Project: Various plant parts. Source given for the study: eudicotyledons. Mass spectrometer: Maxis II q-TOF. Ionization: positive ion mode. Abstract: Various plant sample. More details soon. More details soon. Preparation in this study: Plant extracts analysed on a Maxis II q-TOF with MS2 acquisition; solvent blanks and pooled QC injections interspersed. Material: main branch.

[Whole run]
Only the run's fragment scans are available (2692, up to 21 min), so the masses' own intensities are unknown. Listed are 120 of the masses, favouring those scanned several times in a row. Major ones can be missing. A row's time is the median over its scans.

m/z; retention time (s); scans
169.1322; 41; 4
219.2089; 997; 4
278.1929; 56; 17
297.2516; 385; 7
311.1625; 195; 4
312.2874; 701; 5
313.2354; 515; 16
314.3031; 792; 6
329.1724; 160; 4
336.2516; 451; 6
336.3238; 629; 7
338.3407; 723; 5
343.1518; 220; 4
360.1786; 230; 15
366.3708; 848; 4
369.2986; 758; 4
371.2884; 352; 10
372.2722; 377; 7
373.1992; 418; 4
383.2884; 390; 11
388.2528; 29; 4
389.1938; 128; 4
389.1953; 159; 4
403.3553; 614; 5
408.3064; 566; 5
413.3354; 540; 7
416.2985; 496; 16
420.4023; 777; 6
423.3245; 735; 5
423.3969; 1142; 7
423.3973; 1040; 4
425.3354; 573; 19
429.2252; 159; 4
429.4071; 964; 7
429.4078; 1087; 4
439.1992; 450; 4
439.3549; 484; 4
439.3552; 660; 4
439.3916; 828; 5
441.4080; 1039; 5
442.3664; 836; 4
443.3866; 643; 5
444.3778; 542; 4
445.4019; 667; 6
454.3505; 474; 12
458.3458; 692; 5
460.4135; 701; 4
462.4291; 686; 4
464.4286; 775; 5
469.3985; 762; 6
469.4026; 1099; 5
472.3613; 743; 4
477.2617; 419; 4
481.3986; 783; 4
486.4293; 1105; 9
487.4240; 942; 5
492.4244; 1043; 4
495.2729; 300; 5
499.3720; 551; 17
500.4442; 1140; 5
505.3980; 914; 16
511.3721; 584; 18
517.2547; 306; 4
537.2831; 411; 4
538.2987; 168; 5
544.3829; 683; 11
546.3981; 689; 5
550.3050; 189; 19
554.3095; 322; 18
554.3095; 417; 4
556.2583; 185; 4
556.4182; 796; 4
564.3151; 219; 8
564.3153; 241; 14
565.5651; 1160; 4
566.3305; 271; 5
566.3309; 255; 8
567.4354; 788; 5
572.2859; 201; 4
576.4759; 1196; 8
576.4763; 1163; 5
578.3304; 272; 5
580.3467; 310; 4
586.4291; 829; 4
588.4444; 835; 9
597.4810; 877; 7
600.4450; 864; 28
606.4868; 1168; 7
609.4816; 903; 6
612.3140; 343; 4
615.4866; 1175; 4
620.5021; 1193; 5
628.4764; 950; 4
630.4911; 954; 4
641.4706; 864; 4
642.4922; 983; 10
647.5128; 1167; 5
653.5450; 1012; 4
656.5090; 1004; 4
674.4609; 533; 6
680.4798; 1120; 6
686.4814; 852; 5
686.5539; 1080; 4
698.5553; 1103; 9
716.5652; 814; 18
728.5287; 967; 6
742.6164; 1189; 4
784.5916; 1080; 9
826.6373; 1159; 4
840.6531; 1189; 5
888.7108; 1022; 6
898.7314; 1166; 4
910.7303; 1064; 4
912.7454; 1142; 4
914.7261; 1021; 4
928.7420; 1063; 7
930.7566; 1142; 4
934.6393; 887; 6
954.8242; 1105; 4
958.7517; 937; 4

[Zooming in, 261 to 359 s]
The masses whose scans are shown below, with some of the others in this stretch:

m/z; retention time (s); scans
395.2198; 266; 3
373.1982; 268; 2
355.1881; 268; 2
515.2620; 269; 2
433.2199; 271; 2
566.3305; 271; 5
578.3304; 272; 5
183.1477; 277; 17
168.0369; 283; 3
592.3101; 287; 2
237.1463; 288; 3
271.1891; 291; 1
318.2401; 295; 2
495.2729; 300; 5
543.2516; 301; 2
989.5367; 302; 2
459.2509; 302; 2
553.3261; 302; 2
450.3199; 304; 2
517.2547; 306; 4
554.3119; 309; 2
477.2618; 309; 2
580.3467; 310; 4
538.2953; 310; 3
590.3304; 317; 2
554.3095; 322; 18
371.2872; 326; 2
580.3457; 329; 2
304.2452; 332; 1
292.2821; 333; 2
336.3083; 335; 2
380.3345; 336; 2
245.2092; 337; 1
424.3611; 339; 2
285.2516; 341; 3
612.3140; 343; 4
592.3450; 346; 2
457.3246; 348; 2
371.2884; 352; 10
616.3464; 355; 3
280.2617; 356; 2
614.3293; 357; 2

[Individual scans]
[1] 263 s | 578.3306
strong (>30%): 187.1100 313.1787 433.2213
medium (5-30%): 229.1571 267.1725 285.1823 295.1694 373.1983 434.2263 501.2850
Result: Best ion formula, uncertain: C31H48NO9+. Another ion of the same compound would help confirm this. Confidence 0.65.
Peaks:
- m/z 187.1100 C13H15O+
- m/z 229.1571 C16H21O+
- m/z 267.1725 C19H23O+
- m/z 285.1823 C19H25O2+
- m/z 295.1694 C20H23O2+
- m/z 313.1787 C20H25O3+
- m/z 373.1983 C22H29O5+
- m/z 433.2213 C24H33O7+
- m/z 501.2850 C29H41O7+ loss of C2H7NO2

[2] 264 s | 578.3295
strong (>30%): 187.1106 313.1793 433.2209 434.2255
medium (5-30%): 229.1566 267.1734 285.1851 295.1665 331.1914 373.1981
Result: Candidate ion formulas, none certain: C31H48NO9+, score 0.15.

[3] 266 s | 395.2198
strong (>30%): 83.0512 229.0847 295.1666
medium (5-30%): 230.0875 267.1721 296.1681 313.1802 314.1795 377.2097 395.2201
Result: Ion formula C25H31O4+; adduct and structure open.

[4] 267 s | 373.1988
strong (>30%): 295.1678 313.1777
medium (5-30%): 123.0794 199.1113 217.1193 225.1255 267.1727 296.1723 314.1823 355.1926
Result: Best ion formula, uncertain: C22H29O5+. Confidence 0.55.
Peaks:
- m/z 123.0794 C8H11O+
- m/z 199.1113 C14H15O+
- m/z 217.1193 C14H17O2+
- m/z 225.1255 C16H17O+
- m/z 267.1727 C19H23O+
- m/z 295.1678 C20H23O2+ loss of C2H6O3
- m/z 313.1777 C20H25O3+ loss of C2H4O2
- m/z 355.1926 C22H27O4+ loss of H2O

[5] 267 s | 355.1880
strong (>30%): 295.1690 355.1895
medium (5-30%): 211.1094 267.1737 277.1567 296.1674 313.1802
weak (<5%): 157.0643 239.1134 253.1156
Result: Ion formula C22H27O4+; adduct and structure open. May be an in-source fragment. Confidence 0.99.
Peaks:
- m/z 157.0643 C11H9O+
- m/z 211.1094 C15H15O+
- m/z 267.1737 C19H23O+ loss of C3H4O3
- m/z 277.1567 C20H21O+ loss of C2H6O3
- m/z 295.1690 C20H23O2+ loss of C2H4O2
- m/z 313.1802 C20H25O3+ loss of C2H2O
- m/z 355.1895 C22H27O4+ (precursor)

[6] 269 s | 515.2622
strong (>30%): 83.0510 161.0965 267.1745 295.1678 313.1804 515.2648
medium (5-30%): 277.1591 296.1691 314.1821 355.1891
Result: Best ion formula, uncertain: C29H39O8+. Confidence 0.80. Class: Prenol lipids.
Peaks:
- m/z 161.0965 C11H13O+
- m/z 267.1745 C19H23O+
- m/z 277.1591 C20H21O+
- m/z 295.1678 C20H23O2+
- m/z 313.1804 C20H25O3+
- m/z 355.1891 C22H27O4+
- m/z 515.2648 C29H39O8+ (precursor)

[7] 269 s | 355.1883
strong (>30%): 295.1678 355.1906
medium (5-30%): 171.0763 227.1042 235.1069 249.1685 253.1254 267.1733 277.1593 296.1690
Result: Best ion formula, uncertain: C20H28NaO4+. May be an in-source fragment. Confidence 0.81.
Peaks:
- m/z 171.0763 C10H12NaO+
- m/z 235.1069 C15H16NaO+
- m/z 277.1593 C20H21O+
- m/z 355.1906 C20H28NaO4+ (precursor)

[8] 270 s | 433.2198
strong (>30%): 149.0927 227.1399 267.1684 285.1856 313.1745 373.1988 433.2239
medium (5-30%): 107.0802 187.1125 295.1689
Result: C24H33O7+; most likely C24H32O7 as [M+H]+. No structure assigned. A better scan would help confirm this. Confidence 0.87.
Peaks:
- m/z 187.1125 C13H15O+
- m/z 227.1399 C16H19O+
- m/z 285.1856 C19H25O2+
- m/z 295.1689 C20H23O2+
- m/z 373.1988 C22H29O5+ loss of C2H4O2
- m/z 433.2239 C24H33O7+ (precursor)

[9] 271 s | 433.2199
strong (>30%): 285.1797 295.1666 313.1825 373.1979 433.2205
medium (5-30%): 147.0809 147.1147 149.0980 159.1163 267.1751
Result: Best ion formula, uncertain: C24H33O7+. Confidence 0.66.
Peaks:
- m/z 147.0809 C10H11O+
- m/z 147.1147 C11H15+
- m/z 159.1163 C12H15+
- m/z 267.1751 C19H23O+
- m/z 295.1666 C20H23O2+
- m/z 313.1825 C20H25O3+
- m/z 373.1979 C22H29O5+ loss of C2H4O2
- m/z 433.2205 C24H33O7+ (precursor)

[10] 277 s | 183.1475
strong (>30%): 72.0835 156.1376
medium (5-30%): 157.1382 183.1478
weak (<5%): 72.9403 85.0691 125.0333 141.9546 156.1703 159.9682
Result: C10H19N2O+; most likely C10H18N2O as [M+H]+. No structure assigned. A better scan would help confirm this. Confidence 0.92.
Ranked candidates:
- 7% N-(1-cyano-2-methylpropyl)-3-methylbutanamide, CC(C)CC(=O)NC(C#N)C(C)C as [M+H]+
- 4% Valrocemide, CCCC(CCC)C(=O)NCC(N)=O as [M+H-H2O]+
- 3% N-(1-cyano-2-methylpropyl)-2,2-dimethylpropanamide, CC(C)C(C#N)NC(=O)C(C)(C)C as [M+H]+
- 86% other
Peaks:
- m/z 156.1376 C9H18NO+ loss of HCN
- m/z 183.1478 C10H19N2O+ (precursor)

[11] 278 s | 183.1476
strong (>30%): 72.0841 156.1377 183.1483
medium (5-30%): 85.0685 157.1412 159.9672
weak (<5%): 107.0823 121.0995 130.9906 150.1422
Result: C10H19N2O+; most likely C10H18N2O as [M+H]+. No structure assigned. A better scan would help confirm this. Confidence 0.92.
Ranked candidates:
- 7% N-(1-cyano-2-methylpropyl)-3-methylbutanamide, CC(C)CC(=O)NC(C#N)C(C)C as [M+H]+
- 4% Valrocemide, CCCC(CCC)C(=O)NCC(N)=O as [M+H-H2O]+
- 3% N-(1-cyano-2-methylpropyl)-2,2-dimethylpropanamide, CC(C)C(C#N)NC(=O)C(C)(C)C as [M+H]+
- 86% other
Peaks:
- m/z 156.1377 C9H18NO+ loss of HCN
- m/z 183.1483 C10H19N2O+ (precursor)

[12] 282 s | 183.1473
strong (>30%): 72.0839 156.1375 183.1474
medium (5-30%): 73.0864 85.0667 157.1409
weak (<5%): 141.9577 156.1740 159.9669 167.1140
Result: C10H19N2O+; most likely C10H18N2O as [M+H]+. No structure assigned. A better scan would help confirm this. Confidence 0.78.
Peaks:
- m/z 156.1375 C9H18NO+ loss of HCN
- m/z 183.1474 C10H19N2O+ (precursor)

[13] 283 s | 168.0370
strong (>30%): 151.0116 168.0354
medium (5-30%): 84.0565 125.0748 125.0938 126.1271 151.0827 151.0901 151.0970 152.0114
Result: Candidate ion formulas, none certain: C4H7N3NaO3+, score 0.17. Precursor loses NH3 to 151.0116.

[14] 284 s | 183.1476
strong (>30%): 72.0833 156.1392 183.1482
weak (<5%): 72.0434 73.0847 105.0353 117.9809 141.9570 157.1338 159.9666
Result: C10H19N2O+; most likely C10H18N2O as [M+H]+. No structure assigned. A better scan would help confirm this. Confidence 0.92.
Ranked candidates:
- 7% N-(1-cyano-2-methylpropyl)-3-methylbutanamide, CC(C)CC(=O)NC(C#N)C(C)C as [M+H]+
- 4% Valrocemide, CCCC(CCC)C(=O)NCC(N)=O as [M+H-H2O]+
- 3% N-(1-cyano-2-methylpropyl)-2,2-dimethylpropanamide, CC(C)C(C#N)NC(=O)C(C)(C)C as [M+H]+
- 86% other
Peaks:
- m/z 156.1392 C9H18NO+ loss of HCN
- m/z 157.1338 C8H17N2O+ loss of C2H2
- m/z 183.1482 C10H19N2O+ (precursor)

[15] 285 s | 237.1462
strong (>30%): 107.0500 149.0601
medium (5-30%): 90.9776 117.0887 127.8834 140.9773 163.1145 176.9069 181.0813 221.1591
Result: C14H21O3+; most likely C14H20O3 as [M+H]+. No structure assigned. A better scan would help confirm this. Confidence 0.92.
Ranked candidates for C14H20O3 [M+H]+:
- 7% methyl 3-[4-(2-methylpropoxy)phenyl]propanoate, COC(=O)CCc1ccc(OCC(C)C)cc1
- 5% methyl 3-(3-tert-butyl-4-hydroxyphenyl)propanoate, COC(=O)CCc1ccc(O)c(C(C)(C)C)c1
- 88% other
Peaks:
- m/z 107.0500 C7H7O+
- m/z 149.0601 C9H9O2+ loss of C5H12O

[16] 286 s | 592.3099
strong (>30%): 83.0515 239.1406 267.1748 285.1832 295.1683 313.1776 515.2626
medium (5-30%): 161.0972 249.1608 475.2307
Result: C31H46NO10+; most likely C31H42O10 as [M+NH4]+. No structure assigned. Confidence 0.95.
Peaks:
- m/z 161.0972 C11H13O+
- m/z 239.1406 C17H19O+
- m/z 249.1608 C19H21+
- m/z 267.1748 C19H23O+
- m/z 285.1832 C19H25O2+
- m/z 295.1683 C20H23O2+
- m/z 313.1776 C20H25O3+
- m/z 475.2307 C26H35O8+
- m/z 515.2626 C29H39O8+ loss of C2H7NO2

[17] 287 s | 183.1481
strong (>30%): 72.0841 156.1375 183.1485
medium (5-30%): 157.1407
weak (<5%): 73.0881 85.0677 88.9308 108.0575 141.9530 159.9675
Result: C10H19N2O+; most likely C10H18N2O as [M+H]+. No structure assigned. A better scan would help confirm this. Confidence 0.92.
Ranked candidates:
- 7% N-(1-cyano-2-methylpropyl)-3-methylbutanamide, CC(C)CC(=O)NC(C#N)C(C)C as [M+H]+
- 4% Valrocemide, CCCC(CCC)C(=O)NCC(N)=O as [M+H-H2O]+
- 3% N-(1-cyano-2-methylpropyl)-2,2-dimethylpropanamide, CC(C)C(C#N)NC(=O)C(C)(C)C as [M+H]+
- 86% other
Peaks:
- m/z 156.1375 C9H18NO+ loss of HCN
- m/z 183.1485 C10H19N2O+ (precursor)

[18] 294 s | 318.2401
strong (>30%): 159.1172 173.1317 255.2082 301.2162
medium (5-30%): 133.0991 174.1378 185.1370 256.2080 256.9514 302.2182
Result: Candidate ion formulas, none certain: C20H32NO2+, score 0.45.

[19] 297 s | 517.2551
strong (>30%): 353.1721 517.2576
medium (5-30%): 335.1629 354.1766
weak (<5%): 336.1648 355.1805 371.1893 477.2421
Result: C30H38NaO6+; most likely C30H38O6 as [M+Na]+. No structure assigned. Another ion of the same compound would help confirm this. Confidence 0.83.

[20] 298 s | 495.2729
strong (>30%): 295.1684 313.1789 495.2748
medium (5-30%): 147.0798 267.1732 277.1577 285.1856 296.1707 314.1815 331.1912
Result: Candidate ion formulas, none certain: C28H40NaO6+, score 0.11.

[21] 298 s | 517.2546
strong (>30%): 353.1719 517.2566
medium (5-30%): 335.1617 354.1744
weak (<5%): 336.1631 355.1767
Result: C30H38NaO6+; most likely C30H38O6 as [M+Na]+. No structure assigned. Confidence 0.85. Class: Prenol lipids. Another ion of the same compound would help confirm this.

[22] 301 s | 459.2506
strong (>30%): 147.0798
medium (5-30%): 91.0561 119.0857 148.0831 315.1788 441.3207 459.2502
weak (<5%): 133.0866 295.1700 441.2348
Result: Candidate ion formulas, none certain: C25H35N2O6+, score 0.08.

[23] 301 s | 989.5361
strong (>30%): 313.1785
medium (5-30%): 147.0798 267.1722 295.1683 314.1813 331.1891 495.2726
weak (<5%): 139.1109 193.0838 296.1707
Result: Best ion formula, uncertain: C60H77O12+. Another ion of the same compound would help confirm this. Confidence 0.72.
Peaks:
- m/z 139.1109 C9H15O+
- m/z 147.0798 C10H11O+
- m/z 267.1722 C19H23O+
- m/z 295.1683 C20H23O2+
- m/z 313.1785 C20H25O3+
- m/z 331.1891 C20H27O4+

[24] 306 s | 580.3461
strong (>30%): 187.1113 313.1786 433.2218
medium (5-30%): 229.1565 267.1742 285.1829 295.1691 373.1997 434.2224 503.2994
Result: C31H50NO9+; most likely C31H46O9 as [M+NH4]+. No structure assigned. Confidence 0.96. Class: Prenol lipids.
Peaks:
- m/z 187.1113 C13H15O+
- m/z 229.1565 C16H21O+
- m/z 267.1742 C19H23O+
- m/z 285.1829 C19H25O2+
- m/z 295.1691 C20H23O2+
- m/z 313.1786 C20H25O3+
- m/z 373.1997 C22H29O5+
- m/z 433.2218 C24H33O7+
- m/z 503.2994 C29H43O7+ loss of C2H7NO2

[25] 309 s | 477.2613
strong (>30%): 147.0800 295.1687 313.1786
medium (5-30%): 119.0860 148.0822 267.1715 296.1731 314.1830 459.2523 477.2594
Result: Candidate ion formulas, none certain: C23H42O8P+, score 0.70. Top candidate: [M+H]+ of C23H41O8P. Assuming C23H42O8P+: assigned product ions: 459.2523 C23H40O7P+, 267.1715 C12H28O4P+, 147.0800 C10H11O+, 119.0860 C9H11+. Precursor loses H2O to 459.2523.

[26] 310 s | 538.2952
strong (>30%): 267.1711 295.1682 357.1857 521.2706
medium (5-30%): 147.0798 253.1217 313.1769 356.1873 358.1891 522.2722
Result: Candidate ion formulas, none certain: C23H44N3O11+, score 0.40; C27H44N3O6S+, score 0.32. Precursor loses NH3 to 521.2706.

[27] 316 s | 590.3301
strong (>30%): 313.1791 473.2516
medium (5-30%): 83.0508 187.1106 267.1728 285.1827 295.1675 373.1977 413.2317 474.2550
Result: C32H48NO9+; most likely C32H44O9 as [M+NH4]+. No structure assigned. Confidence 0.93.
Ranked candidates for C32H44O9 [M+NH4]+:
- 7% CC=C(C)C(=O)OC1C(C)C(=O)C23CC(C)C(O)C2(C=C(C)C(OC(C)=O)C(OC(=O)C(C)=CC)C2C1C2(C)C)O3
- 3% CC=C(C)C(=O)OC1C(O)C(C)=CC23OC2(CC(C)C3OC(=O)C(C)=CC)C(=O)C(C)C(OC(C)=O)C2C1C2(C)C
- 3% CC=C(C)C(=O)OC1C(C)C(=O)C23CC(C)C(OC(C)=O)C2(C=C(C)C(O)C(OC(=O)C(C)=CC)C2C1C2(C)C)O3 (in silico)
- 87% other
Peaks:
- m/z 83.0508 C5H7O+
- m/z 187.1106 C13H15O+
- m/z 267.1728 C19H23O+
- m/z 285.1827 C19H25O2+
- m/z 295.1675 C20H23O2+
- m/z 313.1791 C20H25O3+
- m/z 373.1977 C22H29O5+
- m/z 413.2317 C25H33O5+
- m/z 473.2516 C27H37O7+

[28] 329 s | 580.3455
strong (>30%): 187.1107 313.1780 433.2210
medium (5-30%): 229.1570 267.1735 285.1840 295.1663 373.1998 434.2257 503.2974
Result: C31H50NO9+; most likely C31H46O9 as [M+NH4]+. No structure assigned. Confidence 0.96. Class: Prenol lipids.
Peaks:
- m/z 187.1107 C13H15O+
- m/z 229.1570 C16H21O+
- m/z 267.1735 C19H23O+
- m/z 285.1840 C19H25O2+
- m/z 295.1663 C20H23O2+
- m/z 313.1780 C20H25O3+
- m/z 373.1998 C22H29O5+
- m/z 433.2210 C24H33O7+
- m/z 503.2974 C29H43O7+ loss of C2H7NO2

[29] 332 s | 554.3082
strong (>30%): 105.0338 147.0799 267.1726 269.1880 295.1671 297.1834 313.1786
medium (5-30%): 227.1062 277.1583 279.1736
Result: C32H44NO7+; most likely C32H40O7 as [M+NH4]+. No structure assigned. Confidence 0.94. Class: Prenol lipids.
Ranked candidates for C32H40O7 [M+NH4]+:
- 12% CC(=O)OC12C(OC(=O)CCCc3ccccc3)C(C)C3(O)C4C=C(C)C(=O)C4C(O)C(C)=CC3C1C2(C)C (in silico)
- 88% other
Peaks:
- m/z 105.0338 C7H5O+
- m/z 147.0799 C10H11O+
- m/z 227.1062 C15H15O2+
- m/z 267.1726 C19H23O+
- m/z 269.1880 C19H25O+
- m/z 277.1583 C20H21O+
- m/z 279.1736 C20H23O+
- m/z 295.1671 C20H23O2+
- m/z 297.1834 C20H25O2+
- m/z 313.1786 C20H25O3+

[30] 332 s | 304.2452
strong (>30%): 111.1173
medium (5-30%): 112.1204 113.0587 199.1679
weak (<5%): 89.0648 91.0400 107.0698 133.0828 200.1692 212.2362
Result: Likely 2,2,4-Trimethyl-1,3-pentadienol diisobutyrate, CC(C)C(=O)OCC(C)(C)C(OC(=O)C(C)C)C(C)C (C16H30O4, [M+NH4]+). Confidence 0.83. Class: Carboxylic acids and derivatives.
Ranked candidates for C16H30O4 [M+NH4]+:
- 83% 2,2,4-Trimethyl-1,3-pentadienol diisobutyrate, CC(C)C(=O)OCC(C)(C)C(OC(=O)C(C)C)C(C)C
- 4% (3-butanoyloxy-2,2,4-trimethylpentyl) butanoate, CCCC(=O)OCC(C)(C)C(OC(=O)CCC)C(C)C
- 13% other
Peaks:
- m/z 111.1173 C8H15+
- m/z 113.0587 C6H9O2+
- m/z 199.1679 C12H23O2+

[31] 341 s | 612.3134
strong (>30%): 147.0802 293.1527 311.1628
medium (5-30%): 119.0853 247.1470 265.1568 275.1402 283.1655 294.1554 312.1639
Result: Candidate ion formulas, none certain: C34H46NO9+, score 0.09.

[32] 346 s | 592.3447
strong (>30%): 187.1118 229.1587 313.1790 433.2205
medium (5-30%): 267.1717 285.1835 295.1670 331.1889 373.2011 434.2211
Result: Best ion formula, uncertain: C32H50NO9+. Another ion of the same compound would help confirm this. Confidence 0.58.
Peaks:
- m/z 187.1118 C13H15O+
- m/z 229.1587 C16H21O+
- m/z 267.1717 C19H23O+
- m/z 285.1835 C19H25O2+
- m/z 295.1670 C20H23O2+
- m/z 313.1790 C20H25O3+
- m/z 331.1889 C20H27O4+
- m/z 373.2011 C22H29O5+
- m/z 433.2205 C24H33O7+

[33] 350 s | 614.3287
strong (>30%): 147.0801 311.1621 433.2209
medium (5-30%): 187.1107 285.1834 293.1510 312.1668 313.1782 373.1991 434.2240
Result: Candidate ion formulas, none certain: C27H53NO12P+, score 0.16.

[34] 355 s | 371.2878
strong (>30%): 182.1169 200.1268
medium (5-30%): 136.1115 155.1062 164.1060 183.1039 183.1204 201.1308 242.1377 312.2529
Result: Ion formula C20H39N2O4+; adduct and structure open. Confidence 1.00. Class: Fatty Acyls.
Peaks:
- m/z 136.1115 C9H14N+
- m/z 155.1062 C9H15O2+
- m/z 164.1060 C10H14NO+
- m/z 182.1169 C10H16NO2+
- m/z 200.1268 C10H18NO3+
- m/z 242.1377 C12H20NO4+
- m/z 312.2529 C18H34NO3+ loss of C2H5NO

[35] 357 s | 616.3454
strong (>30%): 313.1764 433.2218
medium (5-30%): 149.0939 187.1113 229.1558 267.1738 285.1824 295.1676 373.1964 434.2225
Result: Candidate ion formulas, none certain: C27H55NO12P+, score 0.23.

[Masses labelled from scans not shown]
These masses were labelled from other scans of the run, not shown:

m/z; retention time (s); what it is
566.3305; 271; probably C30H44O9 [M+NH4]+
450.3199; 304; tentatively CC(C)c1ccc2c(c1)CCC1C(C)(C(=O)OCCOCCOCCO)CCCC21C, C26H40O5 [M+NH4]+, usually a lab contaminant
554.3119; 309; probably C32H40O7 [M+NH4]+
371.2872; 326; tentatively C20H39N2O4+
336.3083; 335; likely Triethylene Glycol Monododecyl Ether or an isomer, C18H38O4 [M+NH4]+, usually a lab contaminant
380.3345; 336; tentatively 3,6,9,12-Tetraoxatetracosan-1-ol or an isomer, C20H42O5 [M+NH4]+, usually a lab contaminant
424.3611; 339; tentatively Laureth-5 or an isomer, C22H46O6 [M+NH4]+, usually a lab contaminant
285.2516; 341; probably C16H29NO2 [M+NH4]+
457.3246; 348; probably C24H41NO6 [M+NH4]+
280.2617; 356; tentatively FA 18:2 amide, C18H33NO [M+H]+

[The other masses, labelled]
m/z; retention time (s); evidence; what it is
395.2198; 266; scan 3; probably C25H31O4+
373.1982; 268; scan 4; tentatively C22H29O5+
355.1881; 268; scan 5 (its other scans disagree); C22H27O4+
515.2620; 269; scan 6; tentatively C29H39O8+
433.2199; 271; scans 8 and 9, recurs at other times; probably C24H32O7 [M+H]+ (perhaps background, or a peak's tail)
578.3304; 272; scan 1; tentatively C31H48NO9+
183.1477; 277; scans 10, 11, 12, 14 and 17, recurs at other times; probably C10H18N2O [M+H]+ (perhaps background, or a peak's tail)
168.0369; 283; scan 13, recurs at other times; no label (perhaps background, or a peak's tail)
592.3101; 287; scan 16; probably C31H42O10 [M+NH4]+
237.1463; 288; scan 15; probably C14H20O3 [M+H]+
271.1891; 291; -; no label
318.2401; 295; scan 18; no label
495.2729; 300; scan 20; no label
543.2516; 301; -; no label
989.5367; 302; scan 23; tentatively C60H77O12+
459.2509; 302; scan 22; no label
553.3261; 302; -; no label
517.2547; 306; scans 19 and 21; probably C30H38O6 [M+Na]+
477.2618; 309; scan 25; no label
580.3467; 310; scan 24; probably C31H46O9 [M+NH4]+
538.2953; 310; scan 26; no label
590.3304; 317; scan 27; probably C32H44O9 [M+NH4]+
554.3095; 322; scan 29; probably C32H40O7 [M+NH4]+
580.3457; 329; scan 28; probably C31H46O9 [M+NH4]+
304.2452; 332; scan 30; likely 2,2,4-Trimethyl-1,3-pentadienol diisobutyrate, C16H30O4 [M+NH4]+, usually a lab contaminant
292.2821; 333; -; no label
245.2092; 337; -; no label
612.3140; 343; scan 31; no label
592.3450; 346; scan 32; tentatively C32H50NO9+
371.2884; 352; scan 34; C20H39N2O4+
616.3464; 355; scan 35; no label
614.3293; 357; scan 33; no label